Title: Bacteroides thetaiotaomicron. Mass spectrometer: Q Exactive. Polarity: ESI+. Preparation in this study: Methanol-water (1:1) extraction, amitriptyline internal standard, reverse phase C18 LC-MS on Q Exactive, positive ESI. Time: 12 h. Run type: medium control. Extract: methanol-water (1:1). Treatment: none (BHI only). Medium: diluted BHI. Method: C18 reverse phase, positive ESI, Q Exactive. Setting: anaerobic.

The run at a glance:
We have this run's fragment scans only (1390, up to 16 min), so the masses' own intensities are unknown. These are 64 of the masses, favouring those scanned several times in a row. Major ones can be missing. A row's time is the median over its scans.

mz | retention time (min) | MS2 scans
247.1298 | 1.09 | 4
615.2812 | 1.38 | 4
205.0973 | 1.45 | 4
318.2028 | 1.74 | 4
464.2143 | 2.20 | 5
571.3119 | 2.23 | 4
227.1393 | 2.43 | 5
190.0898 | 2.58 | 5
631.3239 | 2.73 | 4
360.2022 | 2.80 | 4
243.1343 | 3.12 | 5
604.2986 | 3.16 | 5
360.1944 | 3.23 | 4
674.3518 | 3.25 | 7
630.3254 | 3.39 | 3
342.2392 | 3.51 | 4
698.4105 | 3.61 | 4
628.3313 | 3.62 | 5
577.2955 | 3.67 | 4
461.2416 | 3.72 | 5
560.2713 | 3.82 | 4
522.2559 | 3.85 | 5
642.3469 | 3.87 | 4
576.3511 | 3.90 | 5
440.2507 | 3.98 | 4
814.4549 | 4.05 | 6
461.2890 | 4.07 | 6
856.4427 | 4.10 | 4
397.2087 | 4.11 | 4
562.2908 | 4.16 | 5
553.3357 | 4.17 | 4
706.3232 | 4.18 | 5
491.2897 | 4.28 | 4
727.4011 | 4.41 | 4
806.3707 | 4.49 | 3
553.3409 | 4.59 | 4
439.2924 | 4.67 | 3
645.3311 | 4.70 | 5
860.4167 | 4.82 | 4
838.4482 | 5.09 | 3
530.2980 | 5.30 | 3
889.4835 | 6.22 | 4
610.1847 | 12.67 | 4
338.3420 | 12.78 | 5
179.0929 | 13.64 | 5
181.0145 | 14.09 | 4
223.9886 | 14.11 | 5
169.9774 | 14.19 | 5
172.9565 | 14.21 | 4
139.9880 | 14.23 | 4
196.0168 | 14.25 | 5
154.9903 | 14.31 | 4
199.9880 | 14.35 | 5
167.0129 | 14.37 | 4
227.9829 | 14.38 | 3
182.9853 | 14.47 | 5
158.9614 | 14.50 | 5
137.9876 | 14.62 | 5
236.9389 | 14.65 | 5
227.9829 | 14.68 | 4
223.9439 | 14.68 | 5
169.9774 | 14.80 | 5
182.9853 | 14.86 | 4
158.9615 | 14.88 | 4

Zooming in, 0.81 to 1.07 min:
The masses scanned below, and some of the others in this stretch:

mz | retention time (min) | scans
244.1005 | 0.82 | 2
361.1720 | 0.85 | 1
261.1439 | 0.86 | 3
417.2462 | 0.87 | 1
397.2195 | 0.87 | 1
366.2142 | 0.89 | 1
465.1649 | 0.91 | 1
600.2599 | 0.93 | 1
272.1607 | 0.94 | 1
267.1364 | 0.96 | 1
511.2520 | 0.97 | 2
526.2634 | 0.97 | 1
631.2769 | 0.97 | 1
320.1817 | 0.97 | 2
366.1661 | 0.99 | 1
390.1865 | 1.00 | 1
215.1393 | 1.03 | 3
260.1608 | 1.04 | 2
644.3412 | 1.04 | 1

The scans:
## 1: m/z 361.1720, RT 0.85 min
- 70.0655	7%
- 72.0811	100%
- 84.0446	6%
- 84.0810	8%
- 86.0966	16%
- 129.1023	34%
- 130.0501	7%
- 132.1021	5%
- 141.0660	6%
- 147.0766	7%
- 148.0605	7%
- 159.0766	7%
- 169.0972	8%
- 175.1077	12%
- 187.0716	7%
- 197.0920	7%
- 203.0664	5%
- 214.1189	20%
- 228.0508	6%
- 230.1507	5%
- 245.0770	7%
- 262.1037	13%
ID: [M+H]+ of C14H24N4O7; a weak lead is Val-Asn-Glu, CC(C)C(N)C(=O)NC(CC(N)=O)C(=O)NC(CCC(=O)O)C(=O)O or something close to it.
Peaks: m/z 70.0655 C4H8N+; m/z 72.0811 C4H10N+; m/z 84.0446 C4H6NO+; m/z 84.0810 C5H10N+; m/z 86.0966 C5H12N+; m/z 129.1023 C6H13N2O+; m/z 130.0501 C5H8NO3+; m/z 132.1021 C6H14NO2+; m/z 141.0660 C6H9N2O2+; m/z 147.0766 C5H11N2O3+; m/z 148.0605 C5H10NO4+; m/z 159.0766 C6H11N2O3+; m/z 169.0972 C8H13N2O2+; m/z 175.1077 C7H15N2O3+; m/z 187.0716 C7H11N2O4+; m/z 197.0920 C9H13N2O3+; m/z 203.0664 C7H11N2O5+; m/z 214.1189 C9H16N3O3+; m/z 228.0508 C9H10NO6+; m/z 230.1507 C10H20N3O3+; m/z 245.0770 C9H13N2O6+; m/z 262.1037 C9H16N3O6+ loss of C5H9NO

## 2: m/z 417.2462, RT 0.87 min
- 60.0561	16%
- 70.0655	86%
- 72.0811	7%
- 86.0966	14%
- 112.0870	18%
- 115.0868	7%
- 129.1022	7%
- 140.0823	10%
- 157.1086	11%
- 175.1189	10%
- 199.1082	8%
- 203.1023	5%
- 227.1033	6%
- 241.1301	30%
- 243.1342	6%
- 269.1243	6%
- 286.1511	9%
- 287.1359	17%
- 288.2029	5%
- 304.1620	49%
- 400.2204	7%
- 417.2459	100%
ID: [M+H]+ of C17H32N6O6; a weak lead is Arg-Glu-Ile, CCC(C)C(NC(=O)C(CCC(=O)O)NC(=O)C(N)CCCN=C(N)N)C(=O)O or something close to it. Class: Polypeptides.
Peaks: m/z 70.0655 C4H8N+; m/z 72.0811 C4H10N+; m/z 86.0966 C5H12N+; m/z 112.0870 C5H10N3+; m/z 115.0868 C5H11N2O+; m/z 129.1022 C6H13N2O+; m/z 140.0823 C6H10N3O+; m/z 157.1086 C6H13N4O+; m/z 175.1189 C6H15N4O2+; m/z 199.1082 C9H15N2O3+; m/z 203.1023 C8H15N2O4+; m/z 241.1301 C10H17N4O3+; m/z 269.1243 C11H17N4O4+; m/z 286.1511 C11H20N5O4+; m/z 287.1359 C11H19N4O5+; m/z 288.2029 C12H26N5O3+; m/z 304.1620 C11H22N5O5+; m/z 400.2204 C17H30N5O6+ loss of NH3; m/z 417.2459 C17H33N6O6+ (precursor)
Chance of each structure for C17H32N6O6 [M+H]+: 18% Arg-Glu-Ile, CCC(C)C(NC(=O)C(CCC(=O)O)NC(=O)C(N)CCCN=C(N)N)C(=O)O; 11% Arg-Glu-Leu, CC(C)CC(NC(=O)C(CCC(=O)O)NC(=O)C(N)CCCN=C(N)N)C(=O)O; 71% none of these

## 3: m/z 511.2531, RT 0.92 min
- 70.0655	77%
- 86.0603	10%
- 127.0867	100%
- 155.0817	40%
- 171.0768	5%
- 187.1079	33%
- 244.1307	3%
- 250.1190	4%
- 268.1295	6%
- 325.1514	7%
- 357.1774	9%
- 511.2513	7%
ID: [M+H]+ of C22H34N6O8; a weak lead is CC(NC(=O)C1CCCN1C(=O)CNC(=O)C1CC(O)CN1C(=O)C1CCCN1C(=O)CN)C(=O)O or something close to it. Class: Polypeptides.
Peaks: m/z 70.0655 C4H8N+; m/z 86.0603 C4H8NO+; m/z 127.0867 C6H11N2O+; m/z 155.0817 C7H11N2O2+; m/z 171.0768 C7H11N2O3+; m/z 187.1079 C8H15N2O3+; m/z 268.1295 C12H18N3O4+; m/z 325.1514 C14H21N4O5+; m/z 357.1774 C15H25N4O6+; m/z 511.2513 C22H35N6O8+ (precursor)

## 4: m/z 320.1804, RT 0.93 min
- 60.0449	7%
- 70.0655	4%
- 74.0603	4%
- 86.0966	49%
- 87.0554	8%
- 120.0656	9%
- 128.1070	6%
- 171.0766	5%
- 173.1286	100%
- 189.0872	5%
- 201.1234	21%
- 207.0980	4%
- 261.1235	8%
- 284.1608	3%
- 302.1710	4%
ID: Likely formula C13H25N3O6 ([M+H]+, ion C13H26N3O6+). Class: Polypeptides.
Peaks: m/z 60.0449 C2H6NO+; m/z 70.0655 C4H8N+; m/z 74.0603 C3H8NO+; m/z 86.0966 C5H12N+; m/z 87.0554 C3H7N2O+; m/z 120.0656 C4H10NO3+; m/z 128.1070 C7H14NO+; m/z 171.0766 C7H11N2O3+; m/z 173.1286 C8H17N2O2+; m/z 189.0872 C7H13N2O4+; m/z 201.1234 C9H17N2O3+; m/z 207.0980 C7H15N2O5+; m/z 302.1710 C13H24N3O5+ loss of H2O

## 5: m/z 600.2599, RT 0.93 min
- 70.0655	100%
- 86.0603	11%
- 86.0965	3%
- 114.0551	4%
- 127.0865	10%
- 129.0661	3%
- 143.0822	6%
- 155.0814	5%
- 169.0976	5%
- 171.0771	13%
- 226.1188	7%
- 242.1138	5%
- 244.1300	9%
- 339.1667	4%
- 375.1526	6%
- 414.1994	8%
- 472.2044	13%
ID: Small ions: 143.0822 C6H11N2O2+, 127.0865 C6H11N2O+, 86.0603 C4H8NO+, 70.0655 C4H8N+.

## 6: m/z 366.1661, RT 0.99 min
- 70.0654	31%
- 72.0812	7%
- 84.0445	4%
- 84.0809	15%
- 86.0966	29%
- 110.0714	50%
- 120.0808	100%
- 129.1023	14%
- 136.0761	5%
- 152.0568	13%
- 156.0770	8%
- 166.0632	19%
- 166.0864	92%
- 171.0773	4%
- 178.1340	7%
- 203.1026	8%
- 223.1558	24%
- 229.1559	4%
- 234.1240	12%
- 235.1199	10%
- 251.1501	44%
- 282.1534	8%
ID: Likely formula C17H23N3O6 ([M+H]+, ion C17H24N3O6+).
Peaks: m/z 70.0654 C4H8N+; m/z 72.0812 C4H10N+; m/z 84.0445 C4H6NO+; m/z 84.0809 C5H10N+; m/z 86.0966 C5H12N+; m/z 110.0714 C5H8N3+; m/z 120.0808 C8H10N+; m/z 129.1023 C6H13N2O+; m/z 136.0761 C8H10NO+; m/z 156.0770 C6H10N3O2+; m/z 166.0632 C9H10O3+•; m/z 166.0864 C9H12NO2+; m/z 171.0773 C7H11N2O3+; m/z 178.1340 C10H16N3+; m/z 203.1026 C8H15N2O4+; m/z 234.1240 C12H16N3O2+

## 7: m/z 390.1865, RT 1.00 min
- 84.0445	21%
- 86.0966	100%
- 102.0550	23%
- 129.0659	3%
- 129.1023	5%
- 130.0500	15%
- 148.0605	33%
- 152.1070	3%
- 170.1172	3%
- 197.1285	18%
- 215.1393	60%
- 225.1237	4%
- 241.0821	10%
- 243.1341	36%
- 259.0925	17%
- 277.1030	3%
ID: [M+H]+ of C16H27N3O8; a weak lead is Leu-Glu-Glu, CC(C)CC(N)C(=O)NC(CCC(=O)O)C(=O)NC(CCC(=O)O)C(=O)O or something close to it. Class: Polypeptides.
Peaks: m/z 84.0445 C4H6NO+; m/z 86.0966 C5H12N+; m/z 102.0550 C4H8NO2+; m/z 129.1023 C6H13N2O+; m/z 130.0500 C5H8NO3+; m/z 148.0605 C5H10NO4+; m/z 197.1285 C10H17N2O2+; m/z 215.1393 C10H19N2O3+; m/z 241.0821 C10H13N2O5+; m/z 243.1341 C11H19N2O4+; m/z 259.0925 C10H15N2O6+
Chance of each structure for C16H27N3O8 [M+H]+: 40% Leu-Glu-Glu, CC(C)CC(N)C(=O)NC(CCC(=O)O)C(=O)NC(CCC(=O)O)C(=O)O; 6% Ile-Glu-Glu, CCC(C)C(N)C(=O)NC(CCC(=O)O)C(=O)NC(CCC(=O)O)C(=O)O; 54% none of these

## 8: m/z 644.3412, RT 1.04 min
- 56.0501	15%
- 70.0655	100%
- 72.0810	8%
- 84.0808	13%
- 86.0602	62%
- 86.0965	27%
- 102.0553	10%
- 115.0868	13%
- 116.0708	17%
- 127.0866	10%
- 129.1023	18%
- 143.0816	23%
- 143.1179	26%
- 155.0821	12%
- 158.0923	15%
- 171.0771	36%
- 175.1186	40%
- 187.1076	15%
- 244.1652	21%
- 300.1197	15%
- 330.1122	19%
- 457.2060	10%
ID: Tentative composition C31H46N7O8+. This ion alone may not settle the call.
Peaks: m/z 56.0501 C3H6N+; m/z 70.0655 C4H8N+; m/z 72.0810 C4H10N+; m/z 84.0808 C5H10N+; m/z 86.0602 C4H8NO+; m/z 86.0965 C5H12N+; m/z 102.0553 C4H8NO2+; m/z 115.0868 C5H11N2O+; m/z 116.0708 C5H10NO2+; m/z 127.0866 C6H11N2O+; m/z 129.1023 C6H13N2O+; m/z 143.0816 C6H11N2O2+; m/z 143.1179 C7H15N2O+; m/z 155.0821 C7H11N2O2+; m/z 158.0923 C6H12N3O2+; m/z 171.0771 C7H11N2O3+; m/z 175.1186 C6H15N4O2+; m/z 187.1076 C8H15N2O3+; m/z 244.1652 C11H22N3O3+; m/z 330.1122 C21H16NO3+; m/z 457.2060 C18H29N6O8+

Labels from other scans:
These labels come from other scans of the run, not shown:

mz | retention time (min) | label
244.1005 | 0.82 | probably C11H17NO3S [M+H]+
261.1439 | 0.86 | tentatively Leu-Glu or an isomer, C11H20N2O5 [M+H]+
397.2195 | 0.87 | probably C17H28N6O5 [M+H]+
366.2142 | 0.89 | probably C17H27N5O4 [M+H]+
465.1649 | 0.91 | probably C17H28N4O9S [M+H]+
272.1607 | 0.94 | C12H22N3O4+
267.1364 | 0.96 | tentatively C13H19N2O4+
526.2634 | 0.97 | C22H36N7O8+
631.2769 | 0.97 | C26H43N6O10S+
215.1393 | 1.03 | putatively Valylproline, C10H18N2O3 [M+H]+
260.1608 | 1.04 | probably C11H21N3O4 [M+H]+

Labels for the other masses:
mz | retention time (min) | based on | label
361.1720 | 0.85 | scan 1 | tentatively Val-Asn-Glu or an isomer, C14H24N4O7 [M+H]+
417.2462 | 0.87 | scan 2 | tentatively Arg-Glu-Ile or an isomer, C17H32N6O6 [M+H]+
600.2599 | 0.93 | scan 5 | unknown
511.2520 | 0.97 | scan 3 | tentatively CC(NC(=O)C1CCCN1C(=O)CNC(=O)C1CC(O)CN1C(=O)C1CCCN1C(=O)CN)C(=O)O or an isomer, C22H34N6O8 [M+H]+
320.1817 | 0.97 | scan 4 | probably C13H25N3O6 [M+H]+
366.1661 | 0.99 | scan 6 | probably C17H23N3O6 [M+H]+
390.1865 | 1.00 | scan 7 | tentatively Leu-Glu-Glu or an isomer, C16H27N3O8 [M+H]+
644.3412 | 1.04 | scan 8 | tentatively C31H46N7O8+